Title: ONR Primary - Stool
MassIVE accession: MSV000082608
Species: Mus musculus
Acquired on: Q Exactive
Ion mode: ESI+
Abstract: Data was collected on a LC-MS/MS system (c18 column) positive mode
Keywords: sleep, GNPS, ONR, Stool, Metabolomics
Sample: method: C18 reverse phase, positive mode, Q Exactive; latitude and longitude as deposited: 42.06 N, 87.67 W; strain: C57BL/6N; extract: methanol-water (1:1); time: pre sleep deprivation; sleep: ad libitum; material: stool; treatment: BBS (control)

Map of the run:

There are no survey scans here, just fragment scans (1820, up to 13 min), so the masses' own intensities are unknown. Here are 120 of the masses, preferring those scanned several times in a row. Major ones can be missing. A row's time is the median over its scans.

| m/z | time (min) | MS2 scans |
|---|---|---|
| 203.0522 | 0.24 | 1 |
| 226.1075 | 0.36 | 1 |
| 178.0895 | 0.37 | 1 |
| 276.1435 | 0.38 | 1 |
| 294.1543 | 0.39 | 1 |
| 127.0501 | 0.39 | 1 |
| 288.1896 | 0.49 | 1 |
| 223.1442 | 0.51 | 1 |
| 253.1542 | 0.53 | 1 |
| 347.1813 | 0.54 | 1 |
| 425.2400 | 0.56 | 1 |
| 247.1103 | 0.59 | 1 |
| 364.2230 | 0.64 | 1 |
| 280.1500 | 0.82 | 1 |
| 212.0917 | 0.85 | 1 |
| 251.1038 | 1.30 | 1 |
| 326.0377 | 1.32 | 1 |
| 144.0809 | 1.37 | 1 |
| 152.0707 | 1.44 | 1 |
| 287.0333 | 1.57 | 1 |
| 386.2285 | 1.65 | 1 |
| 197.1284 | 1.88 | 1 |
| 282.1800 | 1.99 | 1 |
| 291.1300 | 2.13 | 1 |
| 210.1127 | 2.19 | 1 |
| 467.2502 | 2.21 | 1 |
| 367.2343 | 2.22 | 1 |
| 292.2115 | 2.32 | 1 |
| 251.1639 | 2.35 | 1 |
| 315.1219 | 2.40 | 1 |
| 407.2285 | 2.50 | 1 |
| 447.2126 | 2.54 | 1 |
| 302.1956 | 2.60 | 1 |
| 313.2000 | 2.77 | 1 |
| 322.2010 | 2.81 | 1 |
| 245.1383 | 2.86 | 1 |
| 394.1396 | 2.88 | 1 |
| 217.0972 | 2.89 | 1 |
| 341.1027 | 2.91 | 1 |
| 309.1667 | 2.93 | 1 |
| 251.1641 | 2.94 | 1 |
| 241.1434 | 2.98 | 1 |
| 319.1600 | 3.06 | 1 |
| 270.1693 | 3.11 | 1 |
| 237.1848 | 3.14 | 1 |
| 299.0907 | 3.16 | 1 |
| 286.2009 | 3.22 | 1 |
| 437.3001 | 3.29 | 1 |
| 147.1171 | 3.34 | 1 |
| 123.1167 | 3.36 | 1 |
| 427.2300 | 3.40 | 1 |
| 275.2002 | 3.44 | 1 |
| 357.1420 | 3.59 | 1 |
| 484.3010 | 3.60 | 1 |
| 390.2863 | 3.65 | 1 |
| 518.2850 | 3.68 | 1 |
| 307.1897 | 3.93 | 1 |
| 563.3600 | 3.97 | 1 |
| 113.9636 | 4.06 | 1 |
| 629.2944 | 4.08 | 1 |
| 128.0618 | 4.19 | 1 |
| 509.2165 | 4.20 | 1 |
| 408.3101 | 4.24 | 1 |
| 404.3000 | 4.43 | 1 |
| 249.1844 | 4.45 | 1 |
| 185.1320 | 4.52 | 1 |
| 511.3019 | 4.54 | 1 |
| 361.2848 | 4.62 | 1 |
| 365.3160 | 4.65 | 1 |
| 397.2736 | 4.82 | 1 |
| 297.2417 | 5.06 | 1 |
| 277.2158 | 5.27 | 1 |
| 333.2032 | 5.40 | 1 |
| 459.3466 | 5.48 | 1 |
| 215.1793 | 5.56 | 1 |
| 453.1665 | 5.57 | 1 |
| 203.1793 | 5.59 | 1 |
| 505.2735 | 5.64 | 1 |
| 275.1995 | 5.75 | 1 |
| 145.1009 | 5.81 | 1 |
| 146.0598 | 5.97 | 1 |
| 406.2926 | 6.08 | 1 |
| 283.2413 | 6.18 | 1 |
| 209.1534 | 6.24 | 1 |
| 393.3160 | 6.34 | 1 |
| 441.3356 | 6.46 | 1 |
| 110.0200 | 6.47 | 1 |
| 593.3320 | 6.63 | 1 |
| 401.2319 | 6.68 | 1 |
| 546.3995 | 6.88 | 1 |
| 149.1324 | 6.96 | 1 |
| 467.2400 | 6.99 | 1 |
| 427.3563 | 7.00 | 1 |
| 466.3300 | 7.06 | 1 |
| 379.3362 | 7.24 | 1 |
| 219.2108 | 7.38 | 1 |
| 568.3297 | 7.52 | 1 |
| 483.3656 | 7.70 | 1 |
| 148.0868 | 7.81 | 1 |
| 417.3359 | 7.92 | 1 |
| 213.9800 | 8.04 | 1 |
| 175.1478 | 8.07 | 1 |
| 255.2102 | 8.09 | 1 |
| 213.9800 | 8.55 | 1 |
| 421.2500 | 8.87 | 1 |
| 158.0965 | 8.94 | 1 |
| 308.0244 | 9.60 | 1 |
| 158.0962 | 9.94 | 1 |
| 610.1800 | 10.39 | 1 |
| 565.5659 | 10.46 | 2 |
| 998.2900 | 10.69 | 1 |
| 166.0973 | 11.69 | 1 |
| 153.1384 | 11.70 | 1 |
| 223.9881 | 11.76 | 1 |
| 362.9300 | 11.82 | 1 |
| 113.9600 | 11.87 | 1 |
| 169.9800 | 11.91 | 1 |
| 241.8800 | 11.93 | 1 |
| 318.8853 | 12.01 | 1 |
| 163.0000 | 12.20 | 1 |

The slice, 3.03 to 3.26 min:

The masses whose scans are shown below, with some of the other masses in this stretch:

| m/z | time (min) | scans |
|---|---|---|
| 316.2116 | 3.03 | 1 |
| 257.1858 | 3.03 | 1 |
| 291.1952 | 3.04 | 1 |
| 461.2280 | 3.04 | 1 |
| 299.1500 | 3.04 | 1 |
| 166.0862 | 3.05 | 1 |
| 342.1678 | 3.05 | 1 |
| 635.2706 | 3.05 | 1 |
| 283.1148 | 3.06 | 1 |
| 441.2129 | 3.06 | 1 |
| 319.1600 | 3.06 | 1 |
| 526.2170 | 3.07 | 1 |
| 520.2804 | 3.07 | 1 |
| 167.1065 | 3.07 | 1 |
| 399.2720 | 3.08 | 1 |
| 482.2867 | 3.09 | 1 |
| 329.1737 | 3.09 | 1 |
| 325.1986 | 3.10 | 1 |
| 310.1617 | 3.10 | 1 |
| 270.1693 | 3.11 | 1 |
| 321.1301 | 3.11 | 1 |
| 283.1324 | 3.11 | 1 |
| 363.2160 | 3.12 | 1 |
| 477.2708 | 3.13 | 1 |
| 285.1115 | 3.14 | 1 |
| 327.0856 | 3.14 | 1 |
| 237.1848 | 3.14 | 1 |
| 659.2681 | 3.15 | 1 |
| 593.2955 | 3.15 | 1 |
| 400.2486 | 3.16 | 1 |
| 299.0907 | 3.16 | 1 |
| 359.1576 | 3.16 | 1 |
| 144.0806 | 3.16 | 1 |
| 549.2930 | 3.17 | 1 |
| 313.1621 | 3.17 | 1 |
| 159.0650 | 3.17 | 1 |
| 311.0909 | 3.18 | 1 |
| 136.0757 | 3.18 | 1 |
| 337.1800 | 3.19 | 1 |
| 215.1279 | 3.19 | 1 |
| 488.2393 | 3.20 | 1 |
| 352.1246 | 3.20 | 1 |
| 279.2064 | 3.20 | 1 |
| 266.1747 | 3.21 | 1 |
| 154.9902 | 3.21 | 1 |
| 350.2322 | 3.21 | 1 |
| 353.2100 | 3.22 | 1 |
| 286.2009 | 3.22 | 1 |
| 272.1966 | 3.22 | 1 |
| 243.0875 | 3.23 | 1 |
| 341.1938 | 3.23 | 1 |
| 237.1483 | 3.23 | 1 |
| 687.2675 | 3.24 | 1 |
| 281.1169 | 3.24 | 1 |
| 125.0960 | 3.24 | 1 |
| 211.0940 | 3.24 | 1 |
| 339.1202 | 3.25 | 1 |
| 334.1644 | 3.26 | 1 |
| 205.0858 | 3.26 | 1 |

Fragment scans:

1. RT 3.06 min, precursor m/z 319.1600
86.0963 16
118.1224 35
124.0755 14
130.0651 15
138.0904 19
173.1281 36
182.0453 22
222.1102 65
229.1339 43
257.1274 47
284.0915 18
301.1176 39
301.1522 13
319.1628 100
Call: Low-mass fragments fit 130.0651 C9H8N+, 124.0755 C7H10NO+, 118.1224 C6H16NO+, 86.0963 C5H12N+. Commonly read as 130.0651 (indole methylene), 86.0963 (leucine or isoleucine immonium), though other structures fit.

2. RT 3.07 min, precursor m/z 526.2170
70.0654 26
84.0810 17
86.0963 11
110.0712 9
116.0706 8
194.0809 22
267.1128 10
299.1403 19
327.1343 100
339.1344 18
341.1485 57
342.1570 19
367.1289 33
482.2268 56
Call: Mass differences fit CO2 to 482.2268. Low-mass fragments fit 116.0706 C5H10NO2+, 110.0712 C5H8N3+, 86.0963 C5H12N+, 84.0810 C5H10N+, 70.0654 C4H8N+. Commonly read as 84.0810 (lysine or pipecolate immonium), 70.0654 (proline immonium), though other structures fit. Tentative formulas, best first: C27H32N3O8+, score 0.39.

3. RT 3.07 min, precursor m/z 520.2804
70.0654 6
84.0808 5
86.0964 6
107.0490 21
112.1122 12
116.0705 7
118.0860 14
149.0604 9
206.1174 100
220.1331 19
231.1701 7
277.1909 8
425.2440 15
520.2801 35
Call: Ion formula probably C30H38N3O5+. A better scan would help confirm this.
Peaks: 520.2801 C30H38N3O5+ precursor; 425.2440 C25H33N2O4+ (loss of C5H5NO); 277.1909 C16H25N2O2+; 231.1701 C11H23N2O3+; 220.1331 C13H18NO2+; 206.1174 C12H16NO2+; 149.0604 C9H9O2+; 118.0860 C5H12NO2+; 116.0705 C5H10NO2+; 112.1122 C7H14N+; 107.0490 C7H7O+; 86.0964 C5H12N+; 84.0808 C5H10N+; 70.0654 C4H8N+

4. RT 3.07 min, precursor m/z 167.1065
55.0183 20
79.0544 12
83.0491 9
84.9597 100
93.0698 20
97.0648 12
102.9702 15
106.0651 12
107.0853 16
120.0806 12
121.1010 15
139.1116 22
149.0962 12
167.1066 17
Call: Mass differences fit H2O to 149.0962, CO to 139.1116, CH2O2 to 121.1010, C2H4O2 to 107.0853. Low-mass fragments fit 149.0962 C10H13O+, 139.1116 C9H15O+, 121.1010 C9H13+, 120.0806 C8H10N+, 107.0853 C8H11+, 106.0651 C7H8N+, 97.0648 C6H9O+, 93.0698 C7H9+, 83.0491 C5H7O+, 79.0544 C6H7+, 55.0183 C3H3O+.

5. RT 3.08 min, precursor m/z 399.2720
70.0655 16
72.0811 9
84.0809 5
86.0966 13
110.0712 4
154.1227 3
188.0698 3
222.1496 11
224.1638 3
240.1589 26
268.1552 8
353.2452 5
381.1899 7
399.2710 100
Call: Low-mass fragments fit 154.1227 C9H16NO+, 110.0712 C5H8N3+, 86.0966 C5H12N+, 84.0809 C5H10N+, 72.0811 C4H10N+, 70.0655 C4H8N+. Commonly read as 110.0712 (histidine immonium), 86.0966 (leucine or isoleucine immonium), 84.0809 (lysine or pipecolate immonium), though other structures fit.

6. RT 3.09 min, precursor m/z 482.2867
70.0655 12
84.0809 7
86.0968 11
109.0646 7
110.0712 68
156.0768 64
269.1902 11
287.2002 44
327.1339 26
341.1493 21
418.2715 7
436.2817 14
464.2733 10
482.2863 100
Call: Ion formula probably C24H40N3O7+. A better scan would help confirm this.
Peaks: 482.2863 C24H40N3O7+ precursor; 464.2733 C24H38N3O6+ (loss of H2O); 436.2817 C23H38N3O5+ (loss of CH2O2); 418.2715 C23H36N3O4+ (loss of CH2O2 + H2O); 287.2002 C19H27O2+; 269.1902 C19H25O+; 156.0768 C6H10N3O2+; 110.0712 C5H8N3+; 109.0646 C7H9O+; 86.0968 C5H12N+; 84.0809 C5H10N+; 70.0655 C4H8N+

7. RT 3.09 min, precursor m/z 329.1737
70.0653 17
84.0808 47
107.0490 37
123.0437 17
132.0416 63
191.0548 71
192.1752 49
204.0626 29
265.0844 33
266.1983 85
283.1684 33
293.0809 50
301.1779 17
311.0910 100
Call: Mass differences fit CH2O2 to 283.1684. Low-mass fragments fit 107.0490 C7H7O+, 84.0808 C5H10N+, 70.0653 C4H8N+. Commonly read as 84.0808 (lysine or pipecolate immonium), 70.0653 (proline immonium), though other structures fit.

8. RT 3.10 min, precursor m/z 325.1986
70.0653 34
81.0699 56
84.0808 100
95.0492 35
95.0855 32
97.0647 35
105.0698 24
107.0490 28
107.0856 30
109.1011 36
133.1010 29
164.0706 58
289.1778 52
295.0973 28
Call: Mass differences fit 2 H2O to 289.1778. Low-mass fragments fit 133.1010 C10H13+, 109.1011 C8H13+, 107.0856 C8H11+, 107.0490 C7H7O+, 105.0698 C8H9+, 97.0647 C6H9O+, 95.0855 C7H11+, 95.0492 C6H7O+, 84.0808 C5H10N+, 81.0699 C6H9+, 70.0653 C4H8N+. Commonly read as 84.0808 (lysine or pipecolate immonium), 70.0653 (proline immonium), though other structures fit.

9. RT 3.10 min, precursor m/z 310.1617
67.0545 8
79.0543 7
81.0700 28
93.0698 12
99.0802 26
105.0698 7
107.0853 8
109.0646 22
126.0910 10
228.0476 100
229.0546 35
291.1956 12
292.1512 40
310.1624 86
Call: The ion is C14H25NNaO5+. Another ion of the same compound would help confirm this.

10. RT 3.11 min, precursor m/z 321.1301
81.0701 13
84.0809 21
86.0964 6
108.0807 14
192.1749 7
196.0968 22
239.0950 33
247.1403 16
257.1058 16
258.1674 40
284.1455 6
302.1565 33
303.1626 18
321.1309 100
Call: Low-mass fragments fit 108.0807 C7H10N+, 86.0964 C5H12N+, 84.0809 C5H10N+, 81.0701 C6H9+. Commonly read as 86.0964 (leucine or isoleucine immonium), 84.0809 (lysine or pipecolate immonium), though other structures fit.

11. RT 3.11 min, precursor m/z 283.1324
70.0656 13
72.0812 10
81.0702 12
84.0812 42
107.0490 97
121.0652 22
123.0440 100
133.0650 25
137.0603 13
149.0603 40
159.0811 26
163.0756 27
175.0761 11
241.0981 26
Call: Low-mass fragments fit 137.0603 C8H9O2+, 123.0440 C7H7O2+, 121.0652 C8H9O+, 107.0490 C7H7O+, 84.0812 C5H10N+, 81.0702 C6H9+, 72.0812 C4H10N+, 70.0656 C4H8N+. Commonly read as 84.0812 (lysine or pipecolate immonium), though other structures fit.

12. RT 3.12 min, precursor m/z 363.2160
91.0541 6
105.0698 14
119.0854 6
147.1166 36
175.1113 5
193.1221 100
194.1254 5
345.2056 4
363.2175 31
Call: Likely formula C21H30O5 ([M+H]+, ion C21H31O5+).
Peaks: 363.2175 C21H31O5+ precursor; 345.2056 C21H29O4+ (loss of H2O); 193.1221 C12H17O2+; 175.1113 C12H15O+; 147.1166 C11H15+; 119.0854 C9H11+; 105.0698 C8H9+; 91.0541 C7H7+

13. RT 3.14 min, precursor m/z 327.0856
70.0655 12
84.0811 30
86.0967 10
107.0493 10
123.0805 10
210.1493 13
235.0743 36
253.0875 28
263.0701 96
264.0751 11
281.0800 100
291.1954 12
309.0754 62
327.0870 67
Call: Mass differences fit H2O to 309.0754, CH2O2 to 281.0800, CH2O2 + H2O to 263.0701. Low-mass fragments fit 123.0805 C8H11O+, 107.0493 C7H7O+, 86.0967 C5H12N+, 84.0811 C5H10N+, 70.0655 C4H8N+. Commonly read as 84.0811 (lysine or pipecolate immonium), though other structures fit.

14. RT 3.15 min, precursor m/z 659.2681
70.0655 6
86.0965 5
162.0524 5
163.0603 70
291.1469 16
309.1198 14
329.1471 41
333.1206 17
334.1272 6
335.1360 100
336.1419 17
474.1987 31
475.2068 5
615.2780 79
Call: Ion formula probably C33H40N4NaO9+. Class: Tetrapyrroles and derivatives.
Peaks: 615.2780 C32H40N4NaO7+ (loss of CO2); 474.1987 C25H29N3NaO5+; 329.1471 C16H22N2NaO4+; 291.1469 C17H20N2NaO+; 163.0603 C6H11O5+; 162.0524 C7H9NNaO2+; 86.0965 C5H12N+; 70.0655 C4H8N+

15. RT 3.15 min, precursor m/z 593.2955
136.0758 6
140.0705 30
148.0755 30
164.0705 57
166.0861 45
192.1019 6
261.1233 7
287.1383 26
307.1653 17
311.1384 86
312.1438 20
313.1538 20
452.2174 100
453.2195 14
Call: Likely formula C32H40N4O7 ([M+H]+, ion C32H41N4O7+). Class: Tetrapyrroles and derivatives.
Peaks: 452.2174 C25H30N3O5+; 313.1538 C18H21N2O3+; 311.1384 C18H19N2O3+; 307.1653 C16H23N2O4+; 287.1383 C16H19N2O3+; 261.1233 C14H17N2O3+; 192.1019 C11H14NO2+; 166.0861 C9H12NO2+; 164.0705 C9H10NO2+; 148.0755 C9H10NO+; 140.0705 C7H10NO2+; 136.0758 C8H10NO+

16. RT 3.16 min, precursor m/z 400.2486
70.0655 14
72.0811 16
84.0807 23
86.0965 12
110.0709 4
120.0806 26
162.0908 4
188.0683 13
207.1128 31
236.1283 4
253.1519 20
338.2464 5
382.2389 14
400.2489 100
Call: Mass differences fit H2O to 382.2389. Low-mass fragments fit 120.0806 C8H10N+, 110.0709 C5H8N3+, 86.0965 C5H12N+, 84.0807 C5H10N+, 72.0811 C4H10N+, 70.0655 C4H8N+. Commonly read as 120.0806 (phenylalanine immonium), 86.0965 (leucine or isoleucine immonium), 84.0807 (lysine or pipecolate immonium), though other structures fit.

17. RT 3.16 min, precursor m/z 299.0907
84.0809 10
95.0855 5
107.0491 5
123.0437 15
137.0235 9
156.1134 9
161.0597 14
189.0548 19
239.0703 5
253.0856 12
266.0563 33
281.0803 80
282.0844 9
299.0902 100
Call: Mass differences fit H2O to 281.0803, CH2O2 to 253.0856. Low-mass fragments fit 107.0491 C7H7O+, 95.0855 C7H11+, 84.0809 C5H10N+.

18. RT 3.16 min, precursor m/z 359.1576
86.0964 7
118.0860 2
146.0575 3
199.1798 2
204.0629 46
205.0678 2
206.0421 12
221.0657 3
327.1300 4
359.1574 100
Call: Ion formula probably C17H24N2NaO5+.
Peaks: 359.1574 C17H24N2NaO5+ precursor; 327.1300 C16H20N2NaO4+ (loss of CH4O); 206.0421 C8H9NNaO4+; 204.0629 C9H11NNaO3+; 146.0575 C7H9NNaO+; 118.0860 C5H12NO2+; 86.0964 C5H12N+

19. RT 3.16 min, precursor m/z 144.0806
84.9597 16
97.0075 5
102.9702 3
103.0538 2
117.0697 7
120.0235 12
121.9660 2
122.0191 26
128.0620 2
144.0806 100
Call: The ion is C10H10N+. Another ion of the same compound would help confirm this.

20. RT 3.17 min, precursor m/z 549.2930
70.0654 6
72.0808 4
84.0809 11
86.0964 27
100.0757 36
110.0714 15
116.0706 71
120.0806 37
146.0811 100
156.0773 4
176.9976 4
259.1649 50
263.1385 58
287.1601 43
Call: Likely formula C27H40N4O8 ([M+H]+, ion C27H41N4O8+).
Peaks: 287.1601 C13H23N2O5+; 263.1385 C14H19N2O3+; 259.1649 C12H23N2O4+; 156.0773 C6H10N3O2+; 146.0811 C6H12NO3+; 120.0806 C8H10N+; 116.0706 C5H10NO2+; 110.0714 C5H8N3+; 100.0757 C5H10NO+; 86.0964 C5H12N+; 84.0809 C5H10N+; 72.0808 C4H10N+; 70.0654 C4H8N+

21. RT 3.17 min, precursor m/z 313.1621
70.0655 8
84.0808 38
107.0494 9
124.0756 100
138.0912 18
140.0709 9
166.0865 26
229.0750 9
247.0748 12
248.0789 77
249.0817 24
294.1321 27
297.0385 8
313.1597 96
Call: Low-mass fragments fit 166.0865 C9H12NO2+, 140.0709 C7H10NO2+, 138.0912 C8H12NO+, 124.0756 C7H10NO+, 107.0494 C7H7O+, 84.0808 C5H10N+, 70.0655 C4H8N+. Commonly read as 84.0808 (lysine or pipecolate immonium), though other structures fit.

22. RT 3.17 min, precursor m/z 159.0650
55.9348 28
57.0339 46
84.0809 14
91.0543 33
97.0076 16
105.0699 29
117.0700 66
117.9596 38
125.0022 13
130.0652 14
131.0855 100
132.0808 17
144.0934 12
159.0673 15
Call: Low-mass fragments fit 105.0699 C8H9+, 91.0543 C7H7+, 57.0339 C3H5O+. Commonly read as 91.0543 (benzyl or tropylium), though other structures fit.

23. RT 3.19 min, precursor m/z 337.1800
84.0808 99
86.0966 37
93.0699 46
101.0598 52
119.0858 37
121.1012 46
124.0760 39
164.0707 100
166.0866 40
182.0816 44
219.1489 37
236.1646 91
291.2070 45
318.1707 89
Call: Low-mass fragments fit 124.0760 C7H10NO+, 121.1012 C9H13+, 119.0858 C9H11+, 101.0598 C5H9O2+, 93.0699 C7H9+, 86.0966 C5H12N+, 84.0808 C5H10N+. Commonly read as 86.0966 (leucine or isoleucine immonium), 84.0808 (lysine or pipecolate immonium), though other structures fit.

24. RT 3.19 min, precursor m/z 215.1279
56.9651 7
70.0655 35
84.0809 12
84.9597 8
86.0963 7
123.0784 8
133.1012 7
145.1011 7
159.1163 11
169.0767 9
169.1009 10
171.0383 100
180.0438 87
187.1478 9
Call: Low-mass fragments fit 86.0963 C5H12N+, 84.0809 C5H10N+, 70.0655 C4H8N+. Commonly read as 70.0655 (proline immonium), though other structures fit.

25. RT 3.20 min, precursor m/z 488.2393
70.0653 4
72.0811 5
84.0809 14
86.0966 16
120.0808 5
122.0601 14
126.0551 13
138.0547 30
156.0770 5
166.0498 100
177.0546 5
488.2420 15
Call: Low-mass fragments fit 138.0547 C7H8NO2+, 126.0551 C6H8NO2+, 122.0601 C7H8NO+, 86.0966 C5H12N+, 84.0809 C5H10N+. Commonly read as 86.0966 (leucine or isoleucine immonium), though other structures fit.

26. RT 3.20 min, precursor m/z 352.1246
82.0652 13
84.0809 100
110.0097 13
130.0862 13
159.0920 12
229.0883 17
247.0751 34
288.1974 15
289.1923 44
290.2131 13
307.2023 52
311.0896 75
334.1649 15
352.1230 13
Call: Low-mass fragments fit 159.0920 C10H11N2+, 130.0862 C6H12NO2+, 84.0809 C5H10N+, 82.0652 C5H8N+. Commonly read as 84.0809 (lysine or pipecolate immonium), though other structures fit.

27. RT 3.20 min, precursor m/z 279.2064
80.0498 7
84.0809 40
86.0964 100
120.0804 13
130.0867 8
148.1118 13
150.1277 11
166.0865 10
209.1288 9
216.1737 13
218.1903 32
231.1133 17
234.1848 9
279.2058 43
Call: Ion formula probably C16H27N2O2+. A better scan would help confirm this.
Peaks: 279.2058 C16H27N2O2+ precursor; 234.1848 C15H24NO+ (loss of CH3NO); 218.1903 C15H24N+ (loss of CH3NO2); 216.1737 C15H22N+ (loss of CH5NO2); 209.1288 C11H17N2O2+ (loss of C5H10); 166.0865 C9H12NO2+; 150.1277 C10H16N+; 148.1118 C10H14N+; 130.0867 C6H12NO2+; 120.0804 C8H10N+; 86.0964 C5H12N+; 84.0809 C5H10N+; 80.0498 C5H6N+

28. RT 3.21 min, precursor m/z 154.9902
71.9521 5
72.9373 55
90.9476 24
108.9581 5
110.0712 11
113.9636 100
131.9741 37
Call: Likely inorganic or metal-containing ion.

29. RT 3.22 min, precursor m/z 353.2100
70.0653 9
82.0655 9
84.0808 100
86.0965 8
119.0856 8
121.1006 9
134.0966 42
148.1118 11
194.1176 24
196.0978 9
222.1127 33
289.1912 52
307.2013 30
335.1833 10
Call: Low-mass fragments fit 148.1118 C10H14N+, 134.0966 C9H12N+, 121.1006 C9H13+, 119.0856 C9H11+, 86.0965 C5H12N+, 84.0808 C5H10N+, 82.0655 C5H8N+, 70.0653 C4H8N+. Commonly read as 84.0808 (lysine or pipecolate immonium), though other structures fit.

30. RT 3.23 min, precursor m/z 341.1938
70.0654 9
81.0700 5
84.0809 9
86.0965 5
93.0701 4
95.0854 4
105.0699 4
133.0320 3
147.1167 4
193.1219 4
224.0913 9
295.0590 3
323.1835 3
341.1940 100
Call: Mass differences fit H2O to 323.1835. Low-mass fragments fit 147.1167 C11H15+, 105.0699 C8H9+, 95.0854 C7H11+, 93.0701 C7H9+, 86.0965 C5H12N+, 84.0809 C5H10N+, 81.0700 C6H9+, 70.0654 C4H8N+. Commonly read as 86.0965 (leucine or isoleucine immonium), 84.0809 (lysine or pipecolate immonium), 70.0654 (proline immonium), though other structures fit.

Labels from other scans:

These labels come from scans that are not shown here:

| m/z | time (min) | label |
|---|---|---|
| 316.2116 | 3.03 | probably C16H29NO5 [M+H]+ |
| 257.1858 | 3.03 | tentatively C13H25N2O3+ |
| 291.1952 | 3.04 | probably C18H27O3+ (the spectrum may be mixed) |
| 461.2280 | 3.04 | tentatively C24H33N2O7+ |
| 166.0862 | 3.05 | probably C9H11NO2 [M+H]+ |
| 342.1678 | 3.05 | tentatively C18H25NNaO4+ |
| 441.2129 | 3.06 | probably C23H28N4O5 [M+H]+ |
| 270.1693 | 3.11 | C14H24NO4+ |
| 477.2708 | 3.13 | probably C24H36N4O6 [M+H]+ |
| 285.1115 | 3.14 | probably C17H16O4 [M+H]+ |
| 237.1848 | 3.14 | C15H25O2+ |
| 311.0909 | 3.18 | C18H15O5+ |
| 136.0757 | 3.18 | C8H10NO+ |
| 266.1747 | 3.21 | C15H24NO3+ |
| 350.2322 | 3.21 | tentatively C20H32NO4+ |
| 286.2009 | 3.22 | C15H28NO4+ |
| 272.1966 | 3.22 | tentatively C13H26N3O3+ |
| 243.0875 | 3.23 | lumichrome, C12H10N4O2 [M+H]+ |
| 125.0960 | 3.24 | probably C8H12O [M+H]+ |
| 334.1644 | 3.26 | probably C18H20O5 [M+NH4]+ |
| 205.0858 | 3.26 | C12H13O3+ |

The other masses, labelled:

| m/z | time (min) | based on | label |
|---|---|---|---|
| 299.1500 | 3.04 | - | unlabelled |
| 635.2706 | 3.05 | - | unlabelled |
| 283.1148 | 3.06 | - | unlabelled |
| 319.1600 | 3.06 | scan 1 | unlabelled |
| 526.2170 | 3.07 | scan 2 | unlabelled |
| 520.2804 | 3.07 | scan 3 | tentatively C30H38N3O5+ |
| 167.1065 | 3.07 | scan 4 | unlabelled |
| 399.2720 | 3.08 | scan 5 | unlabelled |
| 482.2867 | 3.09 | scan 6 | tentatively C24H40N3O7+ |
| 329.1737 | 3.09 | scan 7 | unlabelled |
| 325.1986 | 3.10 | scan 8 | unlabelled |
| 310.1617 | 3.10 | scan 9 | probably C14H25NNaO5+ |
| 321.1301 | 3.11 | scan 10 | unlabelled |
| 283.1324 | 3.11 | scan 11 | unlabelled |
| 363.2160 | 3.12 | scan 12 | probably C21H30O5 [M+H]+ |
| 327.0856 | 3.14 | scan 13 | unlabelled |
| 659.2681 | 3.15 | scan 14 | tentatively C33H40N4NaO9+ |
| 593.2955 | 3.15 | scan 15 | probably C32H40N4O7 [M+H]+ |
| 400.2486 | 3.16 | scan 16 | unlabelled |
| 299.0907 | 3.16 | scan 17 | unlabelled |
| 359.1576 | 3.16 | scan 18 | tentatively C17H24N2NaO5+ |
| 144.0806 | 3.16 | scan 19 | probably C10H10N+ |
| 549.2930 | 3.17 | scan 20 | probably C27H40N4O8 [M+H]+ |
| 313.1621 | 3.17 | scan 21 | unlabelled |
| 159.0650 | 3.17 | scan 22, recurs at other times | unlabelled (perhaps background, or a peak's tail) |
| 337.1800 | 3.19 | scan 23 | unlabelled |
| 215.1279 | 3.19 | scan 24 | unlabelled |
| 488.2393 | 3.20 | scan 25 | unlabelled |
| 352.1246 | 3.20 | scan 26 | unlabelled |
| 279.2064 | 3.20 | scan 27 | tentatively C16H27N2O2+ |
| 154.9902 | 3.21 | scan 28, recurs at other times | probably an inorganic or metal-containing ion (perhaps background, or a peak's tail) |
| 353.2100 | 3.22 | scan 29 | unlabelled |
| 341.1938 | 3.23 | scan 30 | unlabelled |
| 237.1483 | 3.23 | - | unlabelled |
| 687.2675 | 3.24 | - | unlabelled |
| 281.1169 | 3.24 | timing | probably [M+H-2H2O]+ of the molecule that gives 334.1644 (C18H20O5) |
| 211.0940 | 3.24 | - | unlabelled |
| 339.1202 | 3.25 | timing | probably [M+Na]+ of the molecule that gives 334.1644 (C18H20O5) |

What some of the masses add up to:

- At 3.26 min, 3 masses probably come from one molecule, C18H20O5: 334.1644 [M+NH4]+, 339.1202 [M+Na]+ and 281.1169 [M+H-2H2O]+.